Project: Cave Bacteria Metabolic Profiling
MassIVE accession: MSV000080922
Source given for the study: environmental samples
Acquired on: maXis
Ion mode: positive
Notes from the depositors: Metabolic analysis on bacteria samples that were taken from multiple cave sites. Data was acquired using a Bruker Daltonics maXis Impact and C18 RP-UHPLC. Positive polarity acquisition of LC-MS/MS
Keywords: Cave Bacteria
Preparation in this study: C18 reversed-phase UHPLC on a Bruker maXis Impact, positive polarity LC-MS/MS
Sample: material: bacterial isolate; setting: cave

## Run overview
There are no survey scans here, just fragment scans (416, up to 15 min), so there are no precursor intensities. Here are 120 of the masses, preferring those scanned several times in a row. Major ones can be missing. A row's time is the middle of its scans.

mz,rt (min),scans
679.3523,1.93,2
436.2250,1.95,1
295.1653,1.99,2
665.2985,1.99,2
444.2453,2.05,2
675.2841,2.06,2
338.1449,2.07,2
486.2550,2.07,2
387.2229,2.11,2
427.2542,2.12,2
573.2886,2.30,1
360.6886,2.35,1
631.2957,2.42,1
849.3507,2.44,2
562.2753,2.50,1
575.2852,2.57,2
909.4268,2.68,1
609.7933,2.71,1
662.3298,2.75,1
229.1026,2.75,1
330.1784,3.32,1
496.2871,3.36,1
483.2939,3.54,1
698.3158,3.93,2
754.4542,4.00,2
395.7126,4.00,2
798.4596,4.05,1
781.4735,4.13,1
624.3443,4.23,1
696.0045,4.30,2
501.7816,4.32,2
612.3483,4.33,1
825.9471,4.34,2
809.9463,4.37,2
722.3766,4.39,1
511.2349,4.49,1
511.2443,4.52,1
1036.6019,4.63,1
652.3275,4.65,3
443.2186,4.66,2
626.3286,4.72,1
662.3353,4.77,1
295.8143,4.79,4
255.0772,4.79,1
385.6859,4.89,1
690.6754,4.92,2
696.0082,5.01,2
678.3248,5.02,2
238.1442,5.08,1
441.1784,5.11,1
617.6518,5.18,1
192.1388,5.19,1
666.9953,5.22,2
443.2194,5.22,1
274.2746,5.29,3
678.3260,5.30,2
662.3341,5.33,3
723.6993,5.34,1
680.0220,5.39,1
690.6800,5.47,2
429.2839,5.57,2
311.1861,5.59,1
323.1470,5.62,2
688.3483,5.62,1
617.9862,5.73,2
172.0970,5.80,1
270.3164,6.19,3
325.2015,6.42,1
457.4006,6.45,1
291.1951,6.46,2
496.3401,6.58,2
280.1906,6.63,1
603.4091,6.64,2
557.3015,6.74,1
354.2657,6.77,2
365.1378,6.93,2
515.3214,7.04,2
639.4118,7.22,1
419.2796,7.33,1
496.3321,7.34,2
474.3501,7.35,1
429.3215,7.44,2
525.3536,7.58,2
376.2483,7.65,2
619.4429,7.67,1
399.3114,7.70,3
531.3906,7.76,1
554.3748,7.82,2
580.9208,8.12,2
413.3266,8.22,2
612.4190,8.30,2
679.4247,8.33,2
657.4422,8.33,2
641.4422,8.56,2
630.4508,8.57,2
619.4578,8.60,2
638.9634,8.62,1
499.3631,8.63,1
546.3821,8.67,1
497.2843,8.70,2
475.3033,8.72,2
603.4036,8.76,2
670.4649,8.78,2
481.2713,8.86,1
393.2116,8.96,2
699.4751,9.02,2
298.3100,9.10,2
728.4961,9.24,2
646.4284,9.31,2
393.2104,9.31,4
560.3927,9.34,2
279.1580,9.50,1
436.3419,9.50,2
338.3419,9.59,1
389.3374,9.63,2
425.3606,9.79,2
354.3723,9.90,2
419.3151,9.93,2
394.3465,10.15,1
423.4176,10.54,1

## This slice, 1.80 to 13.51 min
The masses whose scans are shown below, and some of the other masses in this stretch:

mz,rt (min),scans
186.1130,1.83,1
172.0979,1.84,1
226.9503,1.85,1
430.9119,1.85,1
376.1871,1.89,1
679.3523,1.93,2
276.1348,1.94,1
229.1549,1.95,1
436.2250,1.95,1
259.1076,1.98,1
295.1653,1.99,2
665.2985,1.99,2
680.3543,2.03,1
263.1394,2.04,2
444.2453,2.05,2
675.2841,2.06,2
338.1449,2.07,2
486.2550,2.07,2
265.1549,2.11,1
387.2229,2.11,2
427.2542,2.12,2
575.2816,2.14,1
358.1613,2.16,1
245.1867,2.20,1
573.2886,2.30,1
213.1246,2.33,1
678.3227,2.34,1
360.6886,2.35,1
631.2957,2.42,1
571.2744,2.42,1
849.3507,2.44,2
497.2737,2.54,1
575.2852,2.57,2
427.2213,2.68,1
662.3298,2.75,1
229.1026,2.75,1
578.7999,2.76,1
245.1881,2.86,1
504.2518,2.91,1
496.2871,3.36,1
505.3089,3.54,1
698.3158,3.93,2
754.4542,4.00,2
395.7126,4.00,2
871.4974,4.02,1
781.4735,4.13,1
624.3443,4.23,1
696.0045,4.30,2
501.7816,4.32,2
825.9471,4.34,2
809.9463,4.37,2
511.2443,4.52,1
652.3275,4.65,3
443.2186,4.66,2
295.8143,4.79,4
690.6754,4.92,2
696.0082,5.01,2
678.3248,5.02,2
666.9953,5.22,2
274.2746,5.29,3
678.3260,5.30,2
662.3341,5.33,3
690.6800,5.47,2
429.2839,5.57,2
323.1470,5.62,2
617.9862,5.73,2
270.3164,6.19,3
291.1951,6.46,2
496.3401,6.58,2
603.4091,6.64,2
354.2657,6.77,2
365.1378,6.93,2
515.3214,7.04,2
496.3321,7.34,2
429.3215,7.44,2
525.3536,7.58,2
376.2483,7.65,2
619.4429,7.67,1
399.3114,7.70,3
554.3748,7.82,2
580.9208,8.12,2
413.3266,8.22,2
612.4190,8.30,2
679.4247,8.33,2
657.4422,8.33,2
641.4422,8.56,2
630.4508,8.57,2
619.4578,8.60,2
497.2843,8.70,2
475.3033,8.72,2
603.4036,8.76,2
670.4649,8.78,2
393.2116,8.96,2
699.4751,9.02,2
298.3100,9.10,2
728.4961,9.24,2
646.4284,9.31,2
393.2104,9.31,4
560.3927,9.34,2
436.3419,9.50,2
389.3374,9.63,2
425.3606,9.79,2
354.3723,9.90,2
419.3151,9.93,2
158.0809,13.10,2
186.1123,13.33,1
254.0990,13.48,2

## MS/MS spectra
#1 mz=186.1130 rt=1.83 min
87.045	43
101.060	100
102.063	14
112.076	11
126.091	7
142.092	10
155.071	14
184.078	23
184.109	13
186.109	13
Best ion formula, uncertain: C9H16NO3+.
Peaks:
m/z 87.045 C4H7O2+ (C5H9NO lost)
m/z 101.060 C5H9O2+ (C4H7NO lost)
m/z 112.076 C6H10NO+ (C3H6O2 lost)
m/z 126.091 C7H12NO+ (C2H4O2 lost)
m/z 155.071 C8H11O3+ (CH5N lost)

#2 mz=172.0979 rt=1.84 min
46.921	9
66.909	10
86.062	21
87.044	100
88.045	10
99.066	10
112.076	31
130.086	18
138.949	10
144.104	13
Best ion formula, uncertain: C8H14NO3+.
Peaks:
m/z 86.062 C4H8NO+ (C4H6O2 lost)
m/z 87.044 C4H7O2+ (C4H7NO lost)
m/z 112.076 C6H10NO+ (C2H4O2 lost)
m/z 130.086 C6H12NO2+ (C2H2O lost)

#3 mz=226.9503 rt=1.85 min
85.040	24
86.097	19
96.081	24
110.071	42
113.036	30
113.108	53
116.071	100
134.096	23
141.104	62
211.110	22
Likely salt cluster ion. This scan alone may not settle the call.

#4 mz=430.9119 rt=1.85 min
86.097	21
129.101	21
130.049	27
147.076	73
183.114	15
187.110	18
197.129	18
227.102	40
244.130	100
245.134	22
Small ions: 86.097 C5H12N+. Commonly read as 86.097 (leucine or isoleucine immonium), though other structures fit.

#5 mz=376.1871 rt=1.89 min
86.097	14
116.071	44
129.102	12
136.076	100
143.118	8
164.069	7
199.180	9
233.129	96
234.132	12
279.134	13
[M+H]+ of C19H25N3O5; a weak lead is Pro-Tyr-Pro, O=C(NC(Cc1ccc(O)cc1)C(=O)N1CCCC1C(=O)O)C1CCCN1 or something close to it.
Peaks:
m/z 86.097 C5H12N+
m/z 116.071 C5H10NO2+
m/z 129.102 C6H13N2O+
m/z 136.076 C8H10NO+
m/z 143.118 C7H15N2O+
m/z 164.069 C9H10NO2+
m/z 233.129 C13H17N2O2+ (C6H9NO3 lost)
m/z 279.134 C14H19N2O4+ (C5H7NO lost)

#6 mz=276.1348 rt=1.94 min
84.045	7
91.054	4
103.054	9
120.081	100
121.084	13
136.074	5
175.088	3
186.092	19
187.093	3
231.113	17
[M+H]+ of C14H17N3O3; a weak lead is Cyclo(S-Phe-S-Gln), NC(=O)CCC1NC(=O)C(Cc2ccccc2)NC1=O or something close to it. Likely class: Carboxylic acids and derivatives.
Peaks:
m/z 84.045 C4H6NO+ (C10H12N2O2 lost)
m/z 91.054 C7H7+ (C7H11N3O3 lost)
m/z 103.054 C8H7+ (C6H11N3O3 lost)
m/z 120.081 C8H10N+ (C6H8N2O3 lost)
m/z 136.074 C8H10NO+ (C6H8N2O2 lost)
m/z 186.092 C12H12NO+ (C2H6N2O2 lost)
m/z 231.113 C13H15N2O2+ (CH3NO lost)

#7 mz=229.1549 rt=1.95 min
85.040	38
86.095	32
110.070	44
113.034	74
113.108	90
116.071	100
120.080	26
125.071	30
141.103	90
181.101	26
C11H21N2O3+; most likely C11H20N2O3 as [M+H]+. No structure assigned. This scan alone may not settle the call.
Peaks:
m/z 85.040 C3H5N2O+ (C8H16O2 lost)
m/z 86.095 C5H12N+ (C6H9NO3 lost)
m/z 113.034 C4H5N2O2+ (C7H16O lost)
m/z 113.108 C6H13N2+ (C5H8O3 lost)
m/z 116.071 C5H10NO2+ (C6H11NO lost)
m/z 120.080 C8H10N+
m/z 125.071 C6H9N2O+ (C5H12O2 lost)
m/z 141.103 C7H13N2O+ (C4H8O2 lost)

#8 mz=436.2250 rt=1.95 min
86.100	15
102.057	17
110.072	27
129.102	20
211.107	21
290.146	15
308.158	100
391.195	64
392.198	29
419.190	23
Unknown.

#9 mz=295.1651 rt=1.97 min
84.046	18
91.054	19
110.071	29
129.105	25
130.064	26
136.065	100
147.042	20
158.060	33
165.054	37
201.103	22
[M+H]+ of C15H22N2O4; probably H-Tyr-Leu-OH, CC(C)CC(NC(=O)C(N)Cc1ccc(O)cc1)C(=O)O or a near isomer. Likely class: Carboxylic acids and derivatives. This scan alone may not settle the call.
Peaks:
m/z 84.046 C4H6NO+
m/z 91.054 C7H7+
m/z 130.064 C9H8N+ (C6H15NO4 lost)
m/z 147.042 C4H7N2O4+ (C11H16 lost)
m/z 158.060 C10H8NO+
m/z 165.054 C9H9O3+ (C6H14N2O lost)
m/z 201.103 C12H13N2O+

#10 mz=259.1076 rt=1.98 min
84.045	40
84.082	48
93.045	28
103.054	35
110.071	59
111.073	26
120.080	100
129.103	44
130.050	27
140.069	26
Best ion formula, uncertain: C14H15N2O3+. This ion alone may not settle the call.
Peaks:
m/z 84.045 C4H6NO+ (C10H9NO2 lost)
m/z 84.082 C5H10N+ (C9H5NO3 lost)
m/z 93.045 C5H5N2+ (C9H10O3 lost)
m/z 103.054 C8H7+ (C6H8N2O3 lost)
m/z 120.080 C8H10N+ (C6H5NO3 lost)
m/z 130.050 C5H8NO3+ (C9H7N lost)
m/z 140.069 C7H10NO2+ (C7H5NO lost)

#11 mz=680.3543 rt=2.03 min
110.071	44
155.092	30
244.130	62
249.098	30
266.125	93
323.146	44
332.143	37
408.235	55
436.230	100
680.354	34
Best ion formula, uncertain: C29H47N10O9+. What was isolated is the M+1 isotope of that ion.

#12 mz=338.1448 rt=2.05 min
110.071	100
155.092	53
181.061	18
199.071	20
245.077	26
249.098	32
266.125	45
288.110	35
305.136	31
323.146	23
No annotation.

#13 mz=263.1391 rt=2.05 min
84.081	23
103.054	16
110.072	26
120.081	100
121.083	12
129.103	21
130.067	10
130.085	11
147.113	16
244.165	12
C14H19N2O3+; most likely C14H18N2O3 as [M+H]+. No structure assigned. Likely class: Carboxylic acids and derivatives.
Peaks:
m/z 84.081 C5H10N+ (C9H9NO3 lost)
m/z 103.054 C8H7+ (C6H12N2O3 lost)
m/z 120.081 C8H10N+ (C6H9NO3 lost)
m/z 129.103 C6H13N2O+ (C8H6O2 lost)
m/z 130.067 C9H8N+ (C5H11NO3 lost)
m/z 130.085 C6H12NO2+ (C8H7NO lost)
m/z 147.113 C6H15N2O2+ (C8H4O lost)

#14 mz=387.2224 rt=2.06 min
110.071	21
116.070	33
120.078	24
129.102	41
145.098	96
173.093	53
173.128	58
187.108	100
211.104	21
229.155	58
C17H31N4O6+; most likely C17H30N4O6 as [M+H]+. No structure assigned. This scan alone may not settle the call.
Peaks:
m/z 110.071 C5H8N3+
m/z 116.070 C5H10NO2+
m/z 120.078 C3H10N3O2+
m/z 129.102 C6H13N2O+
m/z 145.098 C6H13N2O2+
m/z 173.093 C7H13N2O3+
m/z 173.128 C8H17N2O2+
m/z 187.108 C8H15N2O3+
m/z 211.104 C5H15N4O5+ (C12H16O lost)
m/z 229.155 C11H21N2O3+ (C6H10N2O3 lost)

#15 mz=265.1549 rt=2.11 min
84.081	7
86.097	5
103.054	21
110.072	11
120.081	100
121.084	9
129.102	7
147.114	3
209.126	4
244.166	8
[M+H]+ of C14H20N2O3; probably Phenylalanylvaline, CC(C)C(NC(=O)C(N)Cc1ccccc1)C(=O)O or a near isomer. Likely class: Carboxylic acids and derivatives.
Peaks:
m/z 84.081 C5H10N+ (C9H11NO3 lost)
m/z 86.097 C5H12N+ (C9H9NO3 lost)
m/z 103.054 C8H7+ (C6H14N2O3 lost)
m/z 120.081 C8H10N+ (C6H11NO3 lost)
m/z 129.102 C6H13N2O+ (C8H8O2 lost)

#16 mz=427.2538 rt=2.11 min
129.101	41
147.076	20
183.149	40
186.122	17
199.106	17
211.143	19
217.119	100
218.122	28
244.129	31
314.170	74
C20H35N4O6+; most likely C20H34N4O6 as [M+H]+. No structure assigned. This scan alone may not settle the call.
Peaks:
m/z 129.101 C6H13N2O+
m/z 147.076 C5H11N2O3+
m/z 183.149 C10H19N2O+
m/z 186.122 C8H16N3O2+
m/z 199.106 C9H15N2O3+
m/z 211.143 C11H19N2O2+
m/z 217.119 C9H17N2O4+
m/z 244.129 C10H18N3O4+ (C10H17NO2 lost)
m/z 314.170 C14H24N3O5+ (C6H11NO lost)

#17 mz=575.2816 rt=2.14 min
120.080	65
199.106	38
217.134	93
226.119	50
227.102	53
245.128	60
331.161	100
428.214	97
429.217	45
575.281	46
[M+H]+ of C27H38N6O8; probably NC(=O)CCC(NC(=O)C1CCCN1C(=O)C1CCCN1C(=O)C(N)Cc1ccccc1)C(=O)NC(CO)C(=O)O or a near isomer. Likely class: Polypeptides.
Peaks:
m/z 120.080 C8H10N+
m/z 217.134 C13H17N2O+
m/z 226.119 C10H16N3O3+
m/z 245.128 C14H17N2O2+
m/z 331.161 C13H23N4O6+
m/z 575.281 C27H39N6O8+ precursor

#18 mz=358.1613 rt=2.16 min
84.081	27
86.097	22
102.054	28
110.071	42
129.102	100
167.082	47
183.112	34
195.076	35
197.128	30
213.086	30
C15H24N3O7+; most likely C15H25N3O8 as [M+H-H2O]+. No structure assigned. This scan alone may not settle the call.
Peaks:
m/z 84.081 C5H10N+
m/z 86.097 C5H12N+
m/z 102.054 C4H8NO2+
m/z 110.071 C5H8N3+
m/z 129.102 C6H13N2O+
m/z 167.082 C8H11N2O2+ (C7H13NO5 lost)
m/z 183.112 C9H15N2O2+ (C6H9NO5 lost)
m/z 195.076 C9H11N2O3+ (C6H13NO4 lost)
m/z 197.128 C10H17N2O2+ (C5H7NO5 lost)
m/z 213.086 C9H13N2O4+ (C6H11NO3 lost)

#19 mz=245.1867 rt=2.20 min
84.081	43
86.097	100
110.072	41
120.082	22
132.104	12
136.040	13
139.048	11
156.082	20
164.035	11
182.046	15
C12H25N2O3+; most likely C12H24N2O3 as [M+H]+. No structure assigned. Likely class: Carboxylic acids and derivatives. This scan alone may not settle the call.
Peaks:
m/z 84.081 C5H10N+ (C7H15NO3 lost)
m/z 86.097 C5H12N+ (C7H13NO3 lost)
m/z 120.082 C8H10N+
m/z 132.104 C6H14NO2+ (C6H11NO lost)

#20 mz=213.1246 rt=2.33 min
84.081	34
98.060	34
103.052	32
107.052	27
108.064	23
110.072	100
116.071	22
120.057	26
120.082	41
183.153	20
Mass differences fit C5H7NO3 to 84.081. Small ions: 116.071 C5H10NO2+, 108.064 C3H10NO3+, 84.081 C5H10N+. Commonly read as 84.081 (lysine or pipecolate immonium), though other structures fit. Formula candidates: C10H17N2O3+, score 0.13.

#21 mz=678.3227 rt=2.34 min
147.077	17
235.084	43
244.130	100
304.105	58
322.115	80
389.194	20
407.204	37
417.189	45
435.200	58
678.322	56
Best ion formula, uncertain: C29H44N9O10+.
Peaks:
m/z 147.077 C5H11N2O3+
m/z 678.322 C29H44N9O10+ precursor

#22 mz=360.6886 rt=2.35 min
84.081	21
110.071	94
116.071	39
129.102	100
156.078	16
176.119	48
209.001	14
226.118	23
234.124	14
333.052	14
Small ions: 116.071 C5H10NO2+, 84.081 C5H10N+. Commonly read as 84.081 (lysine or pipecolate immonium), though other structures fit.

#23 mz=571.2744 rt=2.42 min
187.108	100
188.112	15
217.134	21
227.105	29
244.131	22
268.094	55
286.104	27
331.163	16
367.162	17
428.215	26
C24H39N6O10+; most likely C24H38N6O10 as [M+H]+. No structure assigned. This scan alone may not settle the call.
Peaks:
m/z 187.108 C8H15N2O3+
m/z 217.134 C13H17N2O+
m/z 268.094 C11H14N3O5+

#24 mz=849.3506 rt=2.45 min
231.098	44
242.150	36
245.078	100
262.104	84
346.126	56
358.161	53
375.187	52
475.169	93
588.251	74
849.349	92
Best ion formula, uncertain: C33H53N8O18+.
Peaks:
m/z 242.150 C11H20N3O3+
m/z 849.349 C33H53N8O18+ precursor

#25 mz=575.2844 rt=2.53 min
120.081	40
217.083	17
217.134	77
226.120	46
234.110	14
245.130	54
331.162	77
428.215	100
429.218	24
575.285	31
[M+H]+ of C27H38N6O8; probably NC(=O)CCC(NC(=O)C1CCCN1C(=O)C1CCCN1C(=O)C(N)Cc1ccccc1)C(=O)NC(CO)C(=O)O or a near isomer. Likely class: Polypeptides.
Peaks:
m/z 120.081 C8H10N+
m/z 217.134 C13H17N2O+
m/z 226.120 C10H16N3O3+
m/z 234.110 C8H16N3O5+
m/z 575.285 C27H39N6O8+ precursor

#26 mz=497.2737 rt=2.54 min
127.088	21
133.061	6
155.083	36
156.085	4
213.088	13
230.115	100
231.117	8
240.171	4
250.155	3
[M+H]+ of C22H36N6O7; a weak lead is CCC(C)C(NC(=O)C1CCCN1C(=O)CN)C(=O)N1CCCC1C(=O)NC(CC(N)=O)C(=O)O or something close to it. Likely class: Polypeptides.
Peaks:
m/z 127.088 C6H11N2O+
m/z 133.061 C4H9N2O3+
m/z 155.083 C7H11N2O2+
m/z 230.115 C9H16N3O4+

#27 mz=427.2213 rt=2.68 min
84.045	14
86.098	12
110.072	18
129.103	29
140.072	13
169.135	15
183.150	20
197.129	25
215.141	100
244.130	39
C19H31N4O7+; most likely C19H30N4O7 as [M+H]+. No structure assigned.
Peaks:
m/z 84.045 C4H6NO+
m/z 86.098 C5H12N+
m/z 110.072 C5H8N3+
m/z 129.103 C6H13N2O+
m/z 140.072 C7H10NO2+
m/z 169.135 C9H17N2O+
m/z 183.150 C10H19N2O+
m/z 197.129 C10H17N2O2+
m/z 244.130 C10H18N3O4+ (C9H13NO3 lost)

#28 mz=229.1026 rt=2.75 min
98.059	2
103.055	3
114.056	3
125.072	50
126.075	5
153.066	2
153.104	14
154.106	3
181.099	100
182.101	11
Composition C10H17N2O2S+; not identified further.

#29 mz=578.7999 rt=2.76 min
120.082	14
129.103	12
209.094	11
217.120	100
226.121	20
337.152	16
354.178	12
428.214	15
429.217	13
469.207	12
No confident match or formula.

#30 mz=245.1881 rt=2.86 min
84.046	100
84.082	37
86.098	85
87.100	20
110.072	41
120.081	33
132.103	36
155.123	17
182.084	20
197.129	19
C12H25N2O3+; most likely C12H24N2O3 as [M+H]+. No structure assigned. Likely class: Carboxylic acids and derivatives. This scan alone may not settle the call.
Structure candidates for C12H24N2O3 [M+H]+, most likely first:
Leucylleucine, CC(C)CC(N)C(=O)NC(CC(C)C)C(=O)O: 0.15
H-Leu-Ile-OH, CCC(C)C(NC(=O)C(N)CC(C)C)C(=O)O: 0.03
other: 0.82
Peaks:
m/z 84.046 C4H6NO+ (C8H19NO2 lost)
m/z 84.082 C5H10N+ (C7H15NO3 lost)
m/z 86.098 C5H12N+ (C7H13NO3 lost)
m/z 120.081 C8H10N+
m/z 132.103 C6H14NO2+ (C6H11NO lost)
m/z 197.129 C10H17N2O2+

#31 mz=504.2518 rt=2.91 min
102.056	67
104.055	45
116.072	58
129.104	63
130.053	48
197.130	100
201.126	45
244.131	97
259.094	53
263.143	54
Small ions: 116.072 C5H10NO2+, 102.056 C4H8NO2+.

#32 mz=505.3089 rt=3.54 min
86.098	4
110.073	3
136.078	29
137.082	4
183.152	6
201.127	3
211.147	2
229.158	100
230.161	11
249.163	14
Formula candidates: C28H45N2O4S+, score 0.10.

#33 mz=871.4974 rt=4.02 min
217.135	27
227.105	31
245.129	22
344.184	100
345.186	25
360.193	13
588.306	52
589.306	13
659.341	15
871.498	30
C43H67N8O11+; most likely C43H66N8O11 as [M+H]+. No structure assigned.
Peaks:
m/z 217.135 C13H17N2O+
m/z 871.498 C43H67N8O11+ precursor

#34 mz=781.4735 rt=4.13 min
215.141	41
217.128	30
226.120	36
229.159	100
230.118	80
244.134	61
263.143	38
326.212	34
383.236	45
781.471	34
No annotation.

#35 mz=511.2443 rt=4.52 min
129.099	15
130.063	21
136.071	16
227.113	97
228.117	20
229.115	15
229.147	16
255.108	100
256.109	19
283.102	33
No annotation.

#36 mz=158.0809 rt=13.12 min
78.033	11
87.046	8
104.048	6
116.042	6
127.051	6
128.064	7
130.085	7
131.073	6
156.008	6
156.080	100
Best ion formula, uncertain: C7H12NO3+. This scan alone may not settle the call. Some main peaks are unassigned, so the spectrum may be mixed.

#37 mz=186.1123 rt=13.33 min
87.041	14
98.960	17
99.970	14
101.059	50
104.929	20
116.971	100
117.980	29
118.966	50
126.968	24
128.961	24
Best ion formula, uncertain: C9H16NO3+. This spectrum alone may not be enough to confirm it. Some main peaks are unassigned, so the spectrum may be mixed.

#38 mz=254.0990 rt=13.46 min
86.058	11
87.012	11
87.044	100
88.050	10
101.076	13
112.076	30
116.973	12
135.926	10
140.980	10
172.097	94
C10H17NNaO5+; most likely C10H17NO5 as [M+Na]+. No structure assigned. This scan alone may not settle the call.
Structure candidates for C10H17NO5 [M+Na]+, most likely first:
2-[acetyl(2-acetyloxyethyl)amino]ethyl acetate, CC(=O)OCCN(CCOC(C)=O)C(C)=O: 0.37
other: 0.63
Peaks:
m/z 87.044 C4H7O2+ (C6H10NNaO3 lost)
m/z 112.076 C6H10NO+ (C4H7NaO4 lost)
m/z 140.980 C3H2NaO5+ (C7H15N lost)
m/z 172.097 C8H14NO3+ (C2H3NaO2 lost)

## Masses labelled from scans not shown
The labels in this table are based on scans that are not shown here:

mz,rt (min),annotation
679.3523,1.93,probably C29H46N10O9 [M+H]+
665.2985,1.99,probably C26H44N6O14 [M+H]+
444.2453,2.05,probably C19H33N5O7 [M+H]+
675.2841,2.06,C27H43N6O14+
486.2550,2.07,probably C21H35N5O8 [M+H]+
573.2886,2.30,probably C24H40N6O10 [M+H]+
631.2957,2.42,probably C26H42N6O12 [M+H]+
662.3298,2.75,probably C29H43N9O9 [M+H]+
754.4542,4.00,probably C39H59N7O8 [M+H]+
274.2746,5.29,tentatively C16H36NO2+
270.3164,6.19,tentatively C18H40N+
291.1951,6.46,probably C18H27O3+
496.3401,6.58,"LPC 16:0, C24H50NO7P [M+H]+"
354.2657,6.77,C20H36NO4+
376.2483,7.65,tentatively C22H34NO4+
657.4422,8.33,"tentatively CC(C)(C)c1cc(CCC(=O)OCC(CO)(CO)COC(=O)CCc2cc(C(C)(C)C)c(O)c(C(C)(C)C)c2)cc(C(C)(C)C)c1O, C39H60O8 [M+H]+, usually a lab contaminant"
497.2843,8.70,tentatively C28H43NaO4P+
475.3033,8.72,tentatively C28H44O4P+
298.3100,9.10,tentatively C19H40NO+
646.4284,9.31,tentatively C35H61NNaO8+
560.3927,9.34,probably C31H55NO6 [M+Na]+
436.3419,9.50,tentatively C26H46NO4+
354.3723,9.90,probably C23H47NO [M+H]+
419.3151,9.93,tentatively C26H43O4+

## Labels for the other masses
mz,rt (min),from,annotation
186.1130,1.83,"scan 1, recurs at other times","tentatively C9H16NO3+ (perhaps background, or a peak's tail)"
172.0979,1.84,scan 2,tentatively C8H14NO3+
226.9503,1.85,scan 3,probably a salt cluster ion
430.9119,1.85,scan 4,not assigned
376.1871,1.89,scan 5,"tentatively Pro-Tyr-Pro or an isomer, C19H25N3O5 [M+H]+"
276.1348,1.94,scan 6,"tentatively Cyclo(S-Phe-S-Gln) or an isomer, C14H17N3O3 [M+H]+"
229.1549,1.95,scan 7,probably C11H20N2O3 [M+H]+
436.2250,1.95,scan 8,not assigned
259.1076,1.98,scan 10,tentatively C14H15N2O3+
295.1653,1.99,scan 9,"likely H-Tyr-Leu-OH or an isomer, C15H22N2O4 [M+H]+"
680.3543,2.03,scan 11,perhaps an isotope peak of C29H47N10O9+
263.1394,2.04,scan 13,probably C14H18N2O3 [M+H]+
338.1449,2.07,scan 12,not assigned
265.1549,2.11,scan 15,"likely Phenylalanylvaline or an isomer, C14H20N2O3 [M+H]+"
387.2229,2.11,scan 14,probably C17H30N4O6 [M+H]+
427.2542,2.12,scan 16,probably C20H34N4O6 [M+H]+
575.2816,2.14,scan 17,"likely NC(=O)CCC(NC(=O)C1CCCN1C(=O)C1CCCN1C(=O)C(N)Cc1ccccc1)C(=O)NC(CO)C(=O)O or an isomer, C27H38N6O8 [M+H]+"
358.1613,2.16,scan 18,probably C15H25N3O8 [M+H-H2O]+
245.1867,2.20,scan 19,probably C12H24N2O3 [M+H]+
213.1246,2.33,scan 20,not assigned
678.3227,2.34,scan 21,tentatively C29H44N9O10+
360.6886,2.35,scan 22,not assigned
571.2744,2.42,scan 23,probably C24H38N6O10 [M+H]+
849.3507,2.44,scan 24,tentatively C33H53N8O18+
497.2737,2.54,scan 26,"tentatively CCC(C)C(NC(=O)C1CCCN1C(=O)CN)C(=O)N1CCCC1C(=O)NC(CC(N)=O)C(=O)O or an isomer, C22H36N6O7 [M+H]+"
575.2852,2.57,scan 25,"likely NC(=O)CCC(NC(=O)C1CCCN1C(=O)C1CCCN1C(=O)C(N)Cc1ccccc1)C(=O)NC(CO)C(=O)O or an isomer, C27H38N6O8 [M+H]+"
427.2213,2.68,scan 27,probably C19H30N4O7 [M+H]+
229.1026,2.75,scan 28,probably C10H17N2O2S+
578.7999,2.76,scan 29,not assigned
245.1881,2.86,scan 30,probably C12H24N2O3 [M+H]+
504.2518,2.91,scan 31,not assigned
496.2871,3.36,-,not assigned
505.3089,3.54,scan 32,not assigned
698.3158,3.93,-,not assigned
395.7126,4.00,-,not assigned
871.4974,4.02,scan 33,probably C43H66N8O11 [M+H]+
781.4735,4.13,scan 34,not assigned
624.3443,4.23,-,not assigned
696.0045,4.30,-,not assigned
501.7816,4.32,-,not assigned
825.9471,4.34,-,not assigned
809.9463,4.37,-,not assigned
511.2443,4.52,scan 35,not assigned
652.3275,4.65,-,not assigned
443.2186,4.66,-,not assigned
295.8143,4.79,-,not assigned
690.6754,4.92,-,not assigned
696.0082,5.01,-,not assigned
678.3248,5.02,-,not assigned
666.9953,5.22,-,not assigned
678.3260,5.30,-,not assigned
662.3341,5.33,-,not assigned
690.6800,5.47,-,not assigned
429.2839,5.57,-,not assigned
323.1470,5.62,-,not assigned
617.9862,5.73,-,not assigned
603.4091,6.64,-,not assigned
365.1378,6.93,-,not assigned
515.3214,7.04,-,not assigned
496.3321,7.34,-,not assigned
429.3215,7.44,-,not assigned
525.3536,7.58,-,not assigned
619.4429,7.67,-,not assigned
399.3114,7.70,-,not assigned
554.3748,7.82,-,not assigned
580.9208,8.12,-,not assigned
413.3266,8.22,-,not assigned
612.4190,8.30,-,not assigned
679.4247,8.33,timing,"probably [M+Na]+ of the molecule that gives 657.4422 (C39H60O8), usually a lab contaminant"
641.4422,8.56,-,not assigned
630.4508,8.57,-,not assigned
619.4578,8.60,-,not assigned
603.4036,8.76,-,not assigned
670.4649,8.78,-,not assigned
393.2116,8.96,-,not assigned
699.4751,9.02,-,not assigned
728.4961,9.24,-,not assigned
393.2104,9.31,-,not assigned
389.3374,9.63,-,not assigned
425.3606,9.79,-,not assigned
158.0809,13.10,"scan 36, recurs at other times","tentatively C7H12NO3+ (the spectrum may be mixed) (perhaps background, or a peak's tail)"
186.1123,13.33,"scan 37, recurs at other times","tentatively C9H16NO3+ (the spectrum may be mixed) (perhaps background, or a peak's tail)"
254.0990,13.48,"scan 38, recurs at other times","probably C10H17NO5 [M+Na]+ (perhaps background, or a peak's tail)"

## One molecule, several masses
- At 8.33 min, 2 masses probably come from one molecule, tentatively CC(C)(C)c1cc(CCC(=O)OCC(CO)(CO)COC(=O)CCc2cc(C(C)(C)C)c(O)c(C(C)(C)C)c2)cc(C(C)(C)C)c1O (C39H60O8), usually a lab contaminant: 657.4422 [M+H]+ and 679.4247 [M+Na]+.